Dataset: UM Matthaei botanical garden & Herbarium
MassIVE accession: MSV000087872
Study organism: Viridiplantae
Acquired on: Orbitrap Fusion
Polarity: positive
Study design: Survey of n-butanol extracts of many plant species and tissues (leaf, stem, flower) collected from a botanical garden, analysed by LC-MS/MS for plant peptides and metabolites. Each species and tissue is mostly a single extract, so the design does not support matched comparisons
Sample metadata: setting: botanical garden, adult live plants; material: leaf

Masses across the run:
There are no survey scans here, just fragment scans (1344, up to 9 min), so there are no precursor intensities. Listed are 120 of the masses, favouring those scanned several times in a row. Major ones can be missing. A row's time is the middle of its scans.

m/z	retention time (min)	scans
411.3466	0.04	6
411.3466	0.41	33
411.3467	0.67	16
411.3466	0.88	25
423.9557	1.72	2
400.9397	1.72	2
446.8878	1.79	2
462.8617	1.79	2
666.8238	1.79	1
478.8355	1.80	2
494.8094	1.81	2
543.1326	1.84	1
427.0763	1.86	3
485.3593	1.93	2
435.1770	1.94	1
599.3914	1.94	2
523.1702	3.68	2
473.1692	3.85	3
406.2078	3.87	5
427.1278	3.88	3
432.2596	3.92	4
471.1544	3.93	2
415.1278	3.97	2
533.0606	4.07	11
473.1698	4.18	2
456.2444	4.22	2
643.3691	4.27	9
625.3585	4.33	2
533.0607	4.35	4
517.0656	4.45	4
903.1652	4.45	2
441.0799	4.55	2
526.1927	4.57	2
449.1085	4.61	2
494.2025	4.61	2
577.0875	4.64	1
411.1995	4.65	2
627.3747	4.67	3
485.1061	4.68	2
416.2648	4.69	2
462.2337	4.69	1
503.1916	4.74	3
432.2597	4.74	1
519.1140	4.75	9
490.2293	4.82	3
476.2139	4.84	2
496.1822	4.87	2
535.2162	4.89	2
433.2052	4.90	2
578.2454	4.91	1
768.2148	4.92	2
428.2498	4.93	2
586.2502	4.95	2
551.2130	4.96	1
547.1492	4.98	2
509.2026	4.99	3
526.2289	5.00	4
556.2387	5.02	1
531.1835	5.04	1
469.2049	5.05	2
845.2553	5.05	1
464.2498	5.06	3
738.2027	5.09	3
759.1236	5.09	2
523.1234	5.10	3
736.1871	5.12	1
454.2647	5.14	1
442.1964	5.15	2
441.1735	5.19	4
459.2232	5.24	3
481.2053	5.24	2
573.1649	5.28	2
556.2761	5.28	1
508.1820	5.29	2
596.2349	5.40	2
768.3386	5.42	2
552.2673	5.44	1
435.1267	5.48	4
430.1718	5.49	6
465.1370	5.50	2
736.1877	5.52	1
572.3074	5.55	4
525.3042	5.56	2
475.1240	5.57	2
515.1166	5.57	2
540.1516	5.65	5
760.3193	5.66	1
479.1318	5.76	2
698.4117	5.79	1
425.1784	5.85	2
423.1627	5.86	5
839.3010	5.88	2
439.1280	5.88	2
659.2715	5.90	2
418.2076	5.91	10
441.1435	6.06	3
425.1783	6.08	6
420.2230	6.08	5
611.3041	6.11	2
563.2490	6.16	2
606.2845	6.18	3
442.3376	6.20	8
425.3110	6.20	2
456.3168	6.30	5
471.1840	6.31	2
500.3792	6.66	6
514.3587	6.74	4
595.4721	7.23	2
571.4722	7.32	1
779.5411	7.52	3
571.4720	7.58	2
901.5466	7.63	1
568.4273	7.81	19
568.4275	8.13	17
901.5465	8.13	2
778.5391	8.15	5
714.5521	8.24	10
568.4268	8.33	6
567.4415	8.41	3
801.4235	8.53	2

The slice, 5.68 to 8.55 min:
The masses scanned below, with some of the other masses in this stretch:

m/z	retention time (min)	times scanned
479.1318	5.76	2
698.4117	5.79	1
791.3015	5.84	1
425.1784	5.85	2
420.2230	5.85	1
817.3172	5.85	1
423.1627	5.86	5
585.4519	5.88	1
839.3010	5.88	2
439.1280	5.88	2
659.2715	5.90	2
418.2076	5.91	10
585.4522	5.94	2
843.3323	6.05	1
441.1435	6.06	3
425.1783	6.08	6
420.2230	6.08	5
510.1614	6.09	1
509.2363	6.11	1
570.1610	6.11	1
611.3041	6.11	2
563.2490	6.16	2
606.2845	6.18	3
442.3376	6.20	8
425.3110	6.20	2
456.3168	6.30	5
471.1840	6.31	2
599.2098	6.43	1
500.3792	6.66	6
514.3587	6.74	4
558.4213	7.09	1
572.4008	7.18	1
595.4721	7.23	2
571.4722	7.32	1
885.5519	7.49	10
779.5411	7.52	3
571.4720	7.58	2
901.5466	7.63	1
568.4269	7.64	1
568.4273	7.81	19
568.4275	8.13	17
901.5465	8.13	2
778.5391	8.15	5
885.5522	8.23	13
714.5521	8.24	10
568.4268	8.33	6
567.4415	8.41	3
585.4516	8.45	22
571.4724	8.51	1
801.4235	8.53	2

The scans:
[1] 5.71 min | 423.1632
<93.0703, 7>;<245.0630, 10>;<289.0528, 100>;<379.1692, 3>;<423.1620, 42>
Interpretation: C19H28NaO9+; most likely C19H28O9 as [M+Na]+. No structure assigned. Likely class: Prenol lipids.

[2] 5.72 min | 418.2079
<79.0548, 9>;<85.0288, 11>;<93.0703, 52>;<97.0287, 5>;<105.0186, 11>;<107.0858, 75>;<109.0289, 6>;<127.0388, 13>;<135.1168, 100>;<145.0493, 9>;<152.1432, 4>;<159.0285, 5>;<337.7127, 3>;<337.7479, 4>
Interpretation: Elutes with scan 1, and together they fit one molecule, C19H28O9, as [M+Na]+ there and [M+NH4]+ here. The ion is then C19H32NO9+.

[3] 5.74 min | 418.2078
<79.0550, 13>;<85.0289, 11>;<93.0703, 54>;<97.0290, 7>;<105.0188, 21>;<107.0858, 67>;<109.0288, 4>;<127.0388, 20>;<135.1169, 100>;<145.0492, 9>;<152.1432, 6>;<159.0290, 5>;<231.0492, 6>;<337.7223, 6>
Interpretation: Elutes with scan 1, and the two masses fit one molecule, C19H28O9, as [M+Na]+ there and [M+NH4]+ here. The ion is then C19H32NO9+.

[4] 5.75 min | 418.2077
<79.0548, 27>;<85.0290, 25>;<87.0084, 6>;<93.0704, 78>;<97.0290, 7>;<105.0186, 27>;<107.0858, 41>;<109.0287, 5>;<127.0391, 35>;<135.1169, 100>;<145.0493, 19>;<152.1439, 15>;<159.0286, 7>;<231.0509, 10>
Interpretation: Appears at about the same time as scan 1, and the two masses fit one molecule, C19H28O9, as [M+Na]+ there and [M+NH4]+ here. So this ion is probably C19H32NO9+.

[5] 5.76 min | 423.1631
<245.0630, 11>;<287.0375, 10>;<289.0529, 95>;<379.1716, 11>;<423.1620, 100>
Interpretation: C19H28NaO9+; most likely C19H28O9 as [M+Na]+. No structure assigned. Likely class: Prenol lipids.

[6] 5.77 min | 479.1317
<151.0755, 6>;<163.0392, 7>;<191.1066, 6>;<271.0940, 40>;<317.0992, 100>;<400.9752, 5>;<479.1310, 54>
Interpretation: C24H24NaO9+; most likely C24H24O9 as [M+Na]+. No structure assigned.

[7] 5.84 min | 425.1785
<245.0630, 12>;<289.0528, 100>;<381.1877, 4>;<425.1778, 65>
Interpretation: C19H30NaO9+; most likely C19H30O9 as [M+Na]+. No structure assigned.

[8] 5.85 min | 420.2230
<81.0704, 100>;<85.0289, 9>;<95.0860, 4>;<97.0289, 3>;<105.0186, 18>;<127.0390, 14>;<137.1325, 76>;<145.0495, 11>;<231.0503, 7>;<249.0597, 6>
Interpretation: Elutes with scan 7, and together they fit one molecule, C19H30O9, as [M+Na]+ there and [M+NH4]+ here. So this ion is probably C19H34NO9+.
Structure candidates for C19H30O9 [M+NH4]+, most likely first:
  0.44 C=CC(C)(CCC=C(C)C)OC1OC(COC(=O)CC(=O)O)C(O)C(O)C1O
  0.33 CC(C)=CCCC(C)=CCOC1OC(COC(=O)CC(=O)O)C(O)C(O)C1O
  0.23 other

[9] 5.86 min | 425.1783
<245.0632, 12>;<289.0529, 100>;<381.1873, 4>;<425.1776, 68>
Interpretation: C19H30NaO9+; most likely C19H30O9 as [M+Na]+. No structure assigned.

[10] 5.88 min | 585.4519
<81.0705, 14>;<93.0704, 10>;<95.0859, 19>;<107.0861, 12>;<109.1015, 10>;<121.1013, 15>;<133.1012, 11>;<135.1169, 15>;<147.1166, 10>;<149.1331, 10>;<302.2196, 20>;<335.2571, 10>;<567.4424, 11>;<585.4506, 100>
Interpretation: Ion formula probably C37H61O5+.

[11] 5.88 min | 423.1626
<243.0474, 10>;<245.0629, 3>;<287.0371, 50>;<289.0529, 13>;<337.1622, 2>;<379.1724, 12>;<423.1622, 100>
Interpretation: C19H28NaO9+; most likely C19H28O9 as [M+Na]+. No structure assigned.

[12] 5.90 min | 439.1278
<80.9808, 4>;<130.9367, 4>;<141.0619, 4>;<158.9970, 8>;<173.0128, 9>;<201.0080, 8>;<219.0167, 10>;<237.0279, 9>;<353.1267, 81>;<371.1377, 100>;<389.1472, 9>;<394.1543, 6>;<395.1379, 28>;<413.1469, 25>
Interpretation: Neutral losses: CO2 to 395.1379, C3H2O3 to 353.1267.

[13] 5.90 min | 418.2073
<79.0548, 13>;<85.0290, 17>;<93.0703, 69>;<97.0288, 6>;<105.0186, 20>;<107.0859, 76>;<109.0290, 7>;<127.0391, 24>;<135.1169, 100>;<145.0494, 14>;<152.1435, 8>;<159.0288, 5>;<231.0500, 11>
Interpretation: Appears at about the same time as scan 1, and the two masses fit one molecule, C19H28O9, as [M+Na]+ there and [M+NH4]+ here. So this ion is probably C19H32NO9+.

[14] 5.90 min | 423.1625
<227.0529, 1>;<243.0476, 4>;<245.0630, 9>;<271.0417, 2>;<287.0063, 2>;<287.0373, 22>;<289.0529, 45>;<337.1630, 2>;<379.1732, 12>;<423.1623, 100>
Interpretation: C19H28NaO9+; most likely C19H28O9 as [M+Na]+. No structure assigned.

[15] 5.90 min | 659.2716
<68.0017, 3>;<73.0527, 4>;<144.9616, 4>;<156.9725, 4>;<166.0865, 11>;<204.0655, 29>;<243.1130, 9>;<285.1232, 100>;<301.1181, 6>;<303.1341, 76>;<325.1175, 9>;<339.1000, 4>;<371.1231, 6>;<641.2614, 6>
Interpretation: C35H39N4O9+; most likely C35H38N4O9 as [M+H]+. No structure assigned. Likely class: Tetrapyrroles and derivatives.
Structure candidates for C35H38N4O9 [M+H]+, most likely first:
  0.20 COC(=O)C1C(=O)c2c([nH]c(Cc3[nH]c(C=O)c(C)c3CCO)c2C)C1c1[nH]c(C=C2NC(=O)C(C3CO3)=C2C)c(C)c1CCC(=O)O (in silico)
  0.80 other

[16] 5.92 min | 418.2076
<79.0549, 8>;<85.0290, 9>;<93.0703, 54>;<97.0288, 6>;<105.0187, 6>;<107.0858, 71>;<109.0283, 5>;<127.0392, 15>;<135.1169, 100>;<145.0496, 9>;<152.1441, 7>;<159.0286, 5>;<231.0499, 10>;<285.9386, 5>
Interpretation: This mass peaks at the same time as that of scan 1, and the two masses fit one molecule, C19H28O9, as [M+Na]+ there and [M+NH4]+ here. That would make the ion C19H32NO9+.

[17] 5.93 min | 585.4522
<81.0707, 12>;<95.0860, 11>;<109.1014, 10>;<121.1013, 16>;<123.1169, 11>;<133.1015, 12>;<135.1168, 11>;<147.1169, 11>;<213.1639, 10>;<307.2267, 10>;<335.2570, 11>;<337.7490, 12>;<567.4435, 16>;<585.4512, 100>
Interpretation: Ion formula probably C37H61O5+.

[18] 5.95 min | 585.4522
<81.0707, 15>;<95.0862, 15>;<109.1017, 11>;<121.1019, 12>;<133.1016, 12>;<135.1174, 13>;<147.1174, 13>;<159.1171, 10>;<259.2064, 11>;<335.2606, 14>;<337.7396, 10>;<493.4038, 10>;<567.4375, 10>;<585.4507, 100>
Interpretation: Ion formula probably C37H61O5+.

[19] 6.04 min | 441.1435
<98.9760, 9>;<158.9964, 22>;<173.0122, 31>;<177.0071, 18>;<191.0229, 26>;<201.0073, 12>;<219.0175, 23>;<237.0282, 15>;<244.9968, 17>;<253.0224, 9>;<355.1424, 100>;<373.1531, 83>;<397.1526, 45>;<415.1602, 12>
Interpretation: Neutral losses: CO2 to 397.1526, C3H2O3 to 355.1424.

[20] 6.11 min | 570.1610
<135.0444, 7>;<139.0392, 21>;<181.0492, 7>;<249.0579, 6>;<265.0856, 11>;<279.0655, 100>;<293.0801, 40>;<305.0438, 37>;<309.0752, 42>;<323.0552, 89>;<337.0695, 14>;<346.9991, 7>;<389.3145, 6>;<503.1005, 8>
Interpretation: C28H28NO12+; most likely C28H24O12 as [M+NH4]+. No structure assigned.
Structure candidates for C28H24O12 [M+NH4]+, most likely first:
  0.14 Monomethyl lithospermate, COC(=O)C1c2c(C=CC(=O)OC(Cc3ccc(O)c(O)c3)C(=O)O)ccc(O)c2OC1c1ccc(O)c(O)c1
  0.09 COC(=O)C1Oc2c(C=CC(=O)OC(Cc3ccc(O)c(O)c3)C(=O)O)ccc(O)c2C1c1ccc(O)c(O)c1
  0.05 COC(=O)C(Cc1ccc(O)c(O)c1)OC(=O)C=Cc1ccc(O)c2c1C(C(=O)O)C(c1ccc(O)c(O)c1)O2
  0.72 other

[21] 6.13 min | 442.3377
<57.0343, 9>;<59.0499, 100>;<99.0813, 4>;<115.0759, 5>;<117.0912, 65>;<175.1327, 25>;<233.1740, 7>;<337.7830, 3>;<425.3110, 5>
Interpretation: Likely PPG (7), CC(O)COC(C)COC(C)COC(C)COC(C)COC(C)COC(C)CO (C21H44O8, [M+NH4]+). Likely class: Organooxygen compounds.
Structure candidates for C21H44O8 [M+NH4]+, most likely first:
  0.86 PPG (7), CC(O)COC(C)COC(C)COC(C)COC(C)COC(C)COC(C)CO
  0.03 CC(O)COCC(C)OCC(C)OCC(C)OCC(C)OCC(C)OCC(C)O
  0.11 other

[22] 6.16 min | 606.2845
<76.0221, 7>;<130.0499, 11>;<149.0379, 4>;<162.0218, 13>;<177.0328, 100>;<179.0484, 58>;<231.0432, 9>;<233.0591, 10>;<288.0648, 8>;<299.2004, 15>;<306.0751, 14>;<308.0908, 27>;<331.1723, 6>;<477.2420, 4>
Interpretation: Formula candidates: C30H44N3O8S+ 0.20. By mass alone: 130.0499 C5H8NO3+.

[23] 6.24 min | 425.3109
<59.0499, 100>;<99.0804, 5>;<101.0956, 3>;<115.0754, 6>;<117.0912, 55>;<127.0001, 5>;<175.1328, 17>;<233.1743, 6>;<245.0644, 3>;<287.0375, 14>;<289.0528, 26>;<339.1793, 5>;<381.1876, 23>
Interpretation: Appears at about the same time as scan 21, and the two masses fit one molecule, C21H44O8, as [M+NH4]+ there and [M+H]+ here. Likely PPG (7), CC(O)COC(C)COC(C)COC(C)COC(C)COC(C)COC(C)CO (C21H44O8, [M+H]+). Likely class: Organooxygen compounds.
Structure candidates for C21H44O8 [M+H]+, most likely first:
  0.87 PPG (7), CC(O)COC(C)COC(C)COC(C)COC(C)COC(C)COC(C)CO
  0.13 other

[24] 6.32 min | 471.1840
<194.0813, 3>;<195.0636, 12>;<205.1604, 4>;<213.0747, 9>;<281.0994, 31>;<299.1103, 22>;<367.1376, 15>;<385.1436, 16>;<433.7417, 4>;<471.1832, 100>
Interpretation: Likely CC(O)CC(=O)OC(C)CC(=O)OC(C)CC(=O)OC(C)CC(=O)OC(C)CC(=O)O (C20H32O11, [M+Na]+). Likely class: Carboxylic acids and derivatives.
Structure candidates for C20H32O11 [M+Na]+, most likely first:
  0.78 CC(O)CC(=O)OC(C)CC(=O)OC(C)CC(=O)OC(C)CC(=O)OC(C)CC(=O)O
  0.22 other

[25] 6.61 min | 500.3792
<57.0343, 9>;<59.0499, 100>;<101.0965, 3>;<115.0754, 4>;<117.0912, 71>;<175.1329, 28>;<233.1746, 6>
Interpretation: Likely PPG (8), CC(O)COC(C)COC(C)COC(C)COC(C)COC(C)COC(C)COC(C)CO (C24H50O9, [M+NH4]+). Likely class: Organooxygen compounds.
Structure candidates for C24H50O9 [M+NH4]+, most likely first:
  0.72 PPG (8), CC(O)COC(C)COC(C)COC(C)COC(C)COC(C)COC(C)COC(C)CO
  0.06 CC(O)COC(C)COC(C)COC(C)COCC(C)OCC(C)OCC(C)OCC(C)O
  0.22 other

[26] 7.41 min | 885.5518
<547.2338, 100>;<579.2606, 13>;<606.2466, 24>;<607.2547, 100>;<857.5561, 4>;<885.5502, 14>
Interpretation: [M+H]+ of C55H72N4O6; a weak lead is Pheophytin-b, C=Cc1c(C)c2cc3nc(c4c5[nH]c(cc6nc(cc1[nH]2)C(C=O)=C6CC)c(C)c5C(=O)C4C(=O)OC)C(CCC(=O)OCC=C(C)CCCC(C)CCCC(C)CCCC(C)C)C3C or something close to it.

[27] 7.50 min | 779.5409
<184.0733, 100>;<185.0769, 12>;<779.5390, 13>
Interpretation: Probably PC 36:6, C44H76NO8P, as [M+H]+. The selected precursor is its M+1 isotope peak.

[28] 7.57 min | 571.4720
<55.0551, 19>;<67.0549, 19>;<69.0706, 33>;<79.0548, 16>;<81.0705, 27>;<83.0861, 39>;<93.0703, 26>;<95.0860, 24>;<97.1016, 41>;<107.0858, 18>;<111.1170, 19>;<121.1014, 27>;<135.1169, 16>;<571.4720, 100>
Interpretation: Ion formula probably C37H63O4+.

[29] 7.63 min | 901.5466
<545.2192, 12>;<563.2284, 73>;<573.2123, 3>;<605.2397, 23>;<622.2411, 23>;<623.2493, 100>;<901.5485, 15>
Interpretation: [M+H]+ of C55H72N4O7; a weak lead is C=CC1=C(C)C2=NC1=CC1=NC(=C(CC)C1=CO)C=c1[nH]c3c(c1C)C(=O)C(O)(C(=O)OC)C=3C1=NC(=C2)C(C)C1CCC(=O)OCC=C(C)CCCC(C)CCCC(C)CCCC(C)C or something close to it.

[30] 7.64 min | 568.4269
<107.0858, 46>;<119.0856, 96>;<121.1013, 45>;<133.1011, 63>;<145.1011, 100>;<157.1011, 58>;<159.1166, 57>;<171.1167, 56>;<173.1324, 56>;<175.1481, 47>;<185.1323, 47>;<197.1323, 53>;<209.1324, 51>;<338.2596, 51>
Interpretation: Formula candidates: C38H54N3O+ 0.45. By mass alone: 159.1166 C12H15+, 157.1011 C12H13+, 145.1011 C11H13+, 133.1011 C10H13+, 119.0856 C9H11+.

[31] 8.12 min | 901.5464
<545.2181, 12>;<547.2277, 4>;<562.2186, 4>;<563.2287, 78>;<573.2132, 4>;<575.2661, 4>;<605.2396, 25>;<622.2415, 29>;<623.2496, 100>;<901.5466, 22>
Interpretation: [M+H]+ of C55H72N4O7; a weak lead is C=CC1=C(C)C2=NC1=CC1=NC(=C(CC)C1=CO)C=c1[nH]c3c(c1C)C(=O)C(O)(C(=O)OC)C=3C1=NC(=C2)C(C)C1CCC(=O)OCC=C(C)CCCC(C)CCCC(C)CCCC(C)C or something close to it.

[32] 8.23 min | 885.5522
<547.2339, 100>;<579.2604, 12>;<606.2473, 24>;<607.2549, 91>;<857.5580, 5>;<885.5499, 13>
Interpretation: [M+H]+ of C55H72N4O6; a weak lead is Pheophytin-b, C=Cc1c(C)c2cc3nc(c4c5[nH]c(cc6nc(cc1[nH]2)C(C=O)=C6CC)c(C)c5C(=O)C4C(=O)OC)C(CCC(=O)OCC=C(C)CCCC(C)CCCC(C)CCCC(C)C)C3C or something close to it. Likely class: Tetrapyrroles and derivatives.

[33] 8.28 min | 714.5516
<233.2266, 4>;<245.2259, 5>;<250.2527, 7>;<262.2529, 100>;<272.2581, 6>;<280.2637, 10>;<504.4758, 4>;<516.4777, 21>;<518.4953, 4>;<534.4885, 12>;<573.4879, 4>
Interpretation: Tentatively the lipid HexCer 34:2;O3 (C40H75NO9, [M+H]+).

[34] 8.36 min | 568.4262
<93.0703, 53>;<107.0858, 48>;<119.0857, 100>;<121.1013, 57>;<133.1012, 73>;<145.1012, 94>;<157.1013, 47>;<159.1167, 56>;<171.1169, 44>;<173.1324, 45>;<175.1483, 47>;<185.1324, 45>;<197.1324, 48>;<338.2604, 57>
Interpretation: Formula candidates: C38H54N3O+ 0.32. By mass alone: 159.1167 C12H15+, 145.1012 C11H13+, 133.1012 C10H13+, 121.1013 C9H13+, 119.0857 C9H11+.

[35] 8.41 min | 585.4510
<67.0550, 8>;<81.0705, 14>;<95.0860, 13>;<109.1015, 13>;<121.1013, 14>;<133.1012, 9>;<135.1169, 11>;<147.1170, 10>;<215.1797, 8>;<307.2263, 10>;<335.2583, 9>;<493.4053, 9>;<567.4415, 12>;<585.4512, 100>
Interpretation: Ion formula probably C37H61O5+.

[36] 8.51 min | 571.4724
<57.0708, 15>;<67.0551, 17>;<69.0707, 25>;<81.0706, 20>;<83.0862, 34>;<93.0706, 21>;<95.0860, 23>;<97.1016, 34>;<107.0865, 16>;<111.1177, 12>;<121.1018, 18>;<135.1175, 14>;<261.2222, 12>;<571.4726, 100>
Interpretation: Ion formula probably C37H63O4+.

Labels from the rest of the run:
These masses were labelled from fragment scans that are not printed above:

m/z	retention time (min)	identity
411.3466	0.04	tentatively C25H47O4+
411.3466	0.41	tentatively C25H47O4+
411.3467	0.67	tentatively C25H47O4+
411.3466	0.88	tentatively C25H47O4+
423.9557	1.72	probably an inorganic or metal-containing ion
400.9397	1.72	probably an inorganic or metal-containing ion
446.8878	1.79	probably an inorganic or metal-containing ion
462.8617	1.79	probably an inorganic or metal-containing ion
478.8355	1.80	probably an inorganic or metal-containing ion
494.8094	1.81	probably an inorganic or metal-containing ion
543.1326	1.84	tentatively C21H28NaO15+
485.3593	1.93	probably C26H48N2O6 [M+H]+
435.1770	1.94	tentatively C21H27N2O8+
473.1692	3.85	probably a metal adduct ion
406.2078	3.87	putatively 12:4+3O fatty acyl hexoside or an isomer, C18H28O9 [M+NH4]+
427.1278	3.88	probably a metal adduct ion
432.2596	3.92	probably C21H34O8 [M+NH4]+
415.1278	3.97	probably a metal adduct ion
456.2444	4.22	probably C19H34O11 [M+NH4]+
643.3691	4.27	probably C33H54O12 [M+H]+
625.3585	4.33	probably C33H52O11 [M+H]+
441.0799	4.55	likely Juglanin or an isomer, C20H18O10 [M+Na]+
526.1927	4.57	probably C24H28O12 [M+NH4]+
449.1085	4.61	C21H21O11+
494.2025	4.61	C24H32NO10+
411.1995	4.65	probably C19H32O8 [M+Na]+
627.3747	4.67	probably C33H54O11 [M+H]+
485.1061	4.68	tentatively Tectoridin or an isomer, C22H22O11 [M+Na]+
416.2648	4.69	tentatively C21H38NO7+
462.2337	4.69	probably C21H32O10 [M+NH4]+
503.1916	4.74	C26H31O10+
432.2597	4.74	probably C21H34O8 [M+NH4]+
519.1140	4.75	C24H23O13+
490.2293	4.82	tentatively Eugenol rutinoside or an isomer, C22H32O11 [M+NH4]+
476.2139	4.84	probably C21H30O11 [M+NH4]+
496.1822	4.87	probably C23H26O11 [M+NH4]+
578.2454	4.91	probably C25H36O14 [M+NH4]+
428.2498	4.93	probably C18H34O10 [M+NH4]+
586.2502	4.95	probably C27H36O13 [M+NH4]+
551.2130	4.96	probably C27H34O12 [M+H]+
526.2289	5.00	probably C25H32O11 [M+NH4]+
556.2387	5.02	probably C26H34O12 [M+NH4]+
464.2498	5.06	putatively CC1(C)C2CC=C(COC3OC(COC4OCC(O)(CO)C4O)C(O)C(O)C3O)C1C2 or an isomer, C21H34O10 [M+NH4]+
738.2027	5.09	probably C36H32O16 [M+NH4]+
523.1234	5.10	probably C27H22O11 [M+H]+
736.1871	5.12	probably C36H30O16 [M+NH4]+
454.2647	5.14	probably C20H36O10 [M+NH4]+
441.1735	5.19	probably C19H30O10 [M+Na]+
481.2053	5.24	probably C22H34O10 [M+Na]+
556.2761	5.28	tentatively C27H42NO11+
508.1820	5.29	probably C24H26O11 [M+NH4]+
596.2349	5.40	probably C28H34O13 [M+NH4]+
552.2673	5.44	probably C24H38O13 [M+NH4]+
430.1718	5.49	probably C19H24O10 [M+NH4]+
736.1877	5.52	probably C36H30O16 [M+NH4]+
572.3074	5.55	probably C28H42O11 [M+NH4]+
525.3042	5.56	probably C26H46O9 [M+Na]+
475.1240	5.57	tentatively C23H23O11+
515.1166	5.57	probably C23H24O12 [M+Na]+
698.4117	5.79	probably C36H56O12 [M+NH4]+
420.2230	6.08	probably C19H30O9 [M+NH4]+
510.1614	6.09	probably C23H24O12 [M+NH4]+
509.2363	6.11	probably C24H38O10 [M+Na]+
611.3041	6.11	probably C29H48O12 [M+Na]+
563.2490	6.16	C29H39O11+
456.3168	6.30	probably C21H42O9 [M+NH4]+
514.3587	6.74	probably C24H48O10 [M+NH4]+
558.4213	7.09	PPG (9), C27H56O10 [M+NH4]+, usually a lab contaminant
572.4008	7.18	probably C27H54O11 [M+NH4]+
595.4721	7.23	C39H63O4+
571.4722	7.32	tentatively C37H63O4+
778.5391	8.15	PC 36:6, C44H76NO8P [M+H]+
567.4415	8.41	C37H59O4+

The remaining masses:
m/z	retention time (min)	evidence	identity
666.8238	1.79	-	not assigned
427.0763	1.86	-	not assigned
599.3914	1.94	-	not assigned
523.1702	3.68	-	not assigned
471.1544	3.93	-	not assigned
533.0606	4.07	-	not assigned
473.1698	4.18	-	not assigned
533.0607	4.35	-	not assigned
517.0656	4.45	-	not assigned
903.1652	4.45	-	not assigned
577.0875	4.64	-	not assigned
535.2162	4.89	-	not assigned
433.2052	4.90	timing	probably [M+Na]+ of the molecule that gives 428.2498 (C18H34O10)
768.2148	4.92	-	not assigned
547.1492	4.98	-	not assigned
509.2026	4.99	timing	probably [M+H]+ of the molecule that gives 526.2289 (C25H32O11)
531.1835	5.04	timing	probably [M+Na]+ of the molecule that gives 526.2289 (C25H32O11)
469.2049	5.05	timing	probably [M+Na]+ of the molecule that gives 464.2498 (C21H34O10)
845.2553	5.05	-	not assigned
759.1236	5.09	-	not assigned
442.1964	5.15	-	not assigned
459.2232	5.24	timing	probably [M+H]+ of the molecule that gives 481.2053 (C22H34O10)
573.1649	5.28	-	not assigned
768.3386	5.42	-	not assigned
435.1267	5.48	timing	probably [M+Na]+ of the molecule that gives 430.1718 (C19H24O10)
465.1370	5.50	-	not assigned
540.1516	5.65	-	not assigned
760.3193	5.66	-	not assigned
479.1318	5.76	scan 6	probably C24H24O9 [M+Na]+
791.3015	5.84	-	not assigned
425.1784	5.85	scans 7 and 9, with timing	probably [M+Na]+ of the molecule that gives 420.2230 (C19H30O9)
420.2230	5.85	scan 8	probably C19H30O9 [M+NH4]+
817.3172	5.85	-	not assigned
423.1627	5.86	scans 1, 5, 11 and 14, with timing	probably [M+Na]+ of the molecule that gives 418.2076 (C19H28O9)
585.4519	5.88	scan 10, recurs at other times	tentatively C37H61O5+ (perhaps background, or a peak's tail)
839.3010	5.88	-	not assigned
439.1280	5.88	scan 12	not assigned
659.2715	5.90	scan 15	probably C35H38N4O9 [M+H]+
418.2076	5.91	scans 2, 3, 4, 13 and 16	probably C19H28O9 [M+NH4]+
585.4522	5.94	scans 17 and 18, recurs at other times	tentatively C37H61O5+ (perhaps background, or a peak's tail)
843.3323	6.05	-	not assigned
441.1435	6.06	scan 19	not assigned
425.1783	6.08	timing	probably [M+Na]+ of the molecule that gives 420.2230 (C19H30O9)
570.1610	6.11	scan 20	probably C28H24O12 [M+NH4]+
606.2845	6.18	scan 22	not assigned
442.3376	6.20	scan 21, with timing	probably [M+NH4]+ of the molecule that gives 425.3110 (likely PPG (7)), usually a lab contaminant
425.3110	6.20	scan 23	likely PPG (7), C21H44O8 [M+H]+, usually a lab contaminant
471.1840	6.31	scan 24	likely CC(O)CC(=O)OC(C)CC(=O)OC(C)CC(=O)OC(C)CC(=O)OC(C)CC(=O)O, C20H32O11 [M+Na]+
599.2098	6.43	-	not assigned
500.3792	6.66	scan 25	likely PPG (8), C24H50O9 [M+NH4]+, usually a lab contaminant
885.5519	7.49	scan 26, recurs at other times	tentatively Pheophytin-b or an isomer, C55H72N4O6 [M+H]+ (perhaps background, or a peak's tail)
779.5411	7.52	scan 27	perhaps an isotope peak of C44H77NO8P+
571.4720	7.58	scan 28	tentatively C37H63O4+
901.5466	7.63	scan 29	tentatively C=CC1=C(C)C2=NC1=CC1=NC(=C(CC)C1=CO)C=c1[nH]c3c(c1C)C(=O)C(O)(C(=O)OC)C=3C1=NC(=C2)C(C)C1CCC(=O)OCC=C(C)CCCC(C)CCCC(C)CCCC(C)C or an isomer, C55H72N4O7 [M+H]+
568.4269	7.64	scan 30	not assigned
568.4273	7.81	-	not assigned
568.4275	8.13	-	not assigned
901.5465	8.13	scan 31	tentatively C=CC1=C(C)C2=NC1=CC1=NC(=C(CC)C1=CO)C=c1[nH]c3c(c1C)C(=O)C(O)(C(=O)OC)C=3C1=NC(=C2)C(C)C1CCC(=O)OCC=C(C)CCCC(C)CCCC(C)CCCC(C)C or an isomer, C55H72N4O7 [M+H]+
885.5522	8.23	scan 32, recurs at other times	tentatively Pheophytin-b or an isomer, C55H72N4O6 [M+H]+ (perhaps background, or a peak's tail)
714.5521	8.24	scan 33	tentatively HexCer 34:2;O3, C40H75NO9 [M+H]+
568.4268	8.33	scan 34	not assigned
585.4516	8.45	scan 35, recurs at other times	tentatively C37H61O5+ (perhaps background, or a peak's tail)
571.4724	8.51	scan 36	tentatively C37H63O4+
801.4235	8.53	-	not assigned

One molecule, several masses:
- At 4.93 min, 2 masses probably come from one molecule, C18H34O10: 428.2498 [M+NH4]+ and 433.2052 [M+Na]+.
- At 5.00 min, 3 masses probably come from one molecule, C25H32O11: 526.2289 [M+NH4]+, 509.2026 [M+H]+ and 531.1835 [M+Na]+.
- At 5.06 min, 2 masses probably come from one molecule, putatively CC1(C)C2CC=C(COC3OC(COC4OCC(O)(CO)C4O)C(O)C(O)C3O)C1C2 or an isomer (C21H34O10): 464.2498 [M+NH4]+ and 469.2049 [M+Na]+.
- At 5.24 min, 2 masses probably come from one molecule, C22H34O10: 481.2053 [M+Na]+ and 459.2232 [M+H]+.
- At 5.49 min, 2 masses probably come from one molecule, C19H24O10: 430.1718 [M+NH4]+ and 435.1267 [M+Na]+.
- At 5.85 min, 2 masses probably come from one molecule, C19H30O9: 420.2230 [M+NH4]+ and 425.1784 [M+Na]+.
- At 5.91 min, 2 masses probably come from one molecule, C19H28O9: 418.2076 [M+NH4]+ and 423.1627 [M+Na]+.
- At 6.08 min, 2 masses probably come from one molecule, C19H30O9: 420.2230 [M+NH4]+ and 425.1783 [M+Na]+.
- At 6.20 min, 2 masses probably come from one molecule, likely PPG (7) (C21H44O8), usually a lab contaminant: 425.3110 [M+H]+ and 442.3376 [M+NH4]+.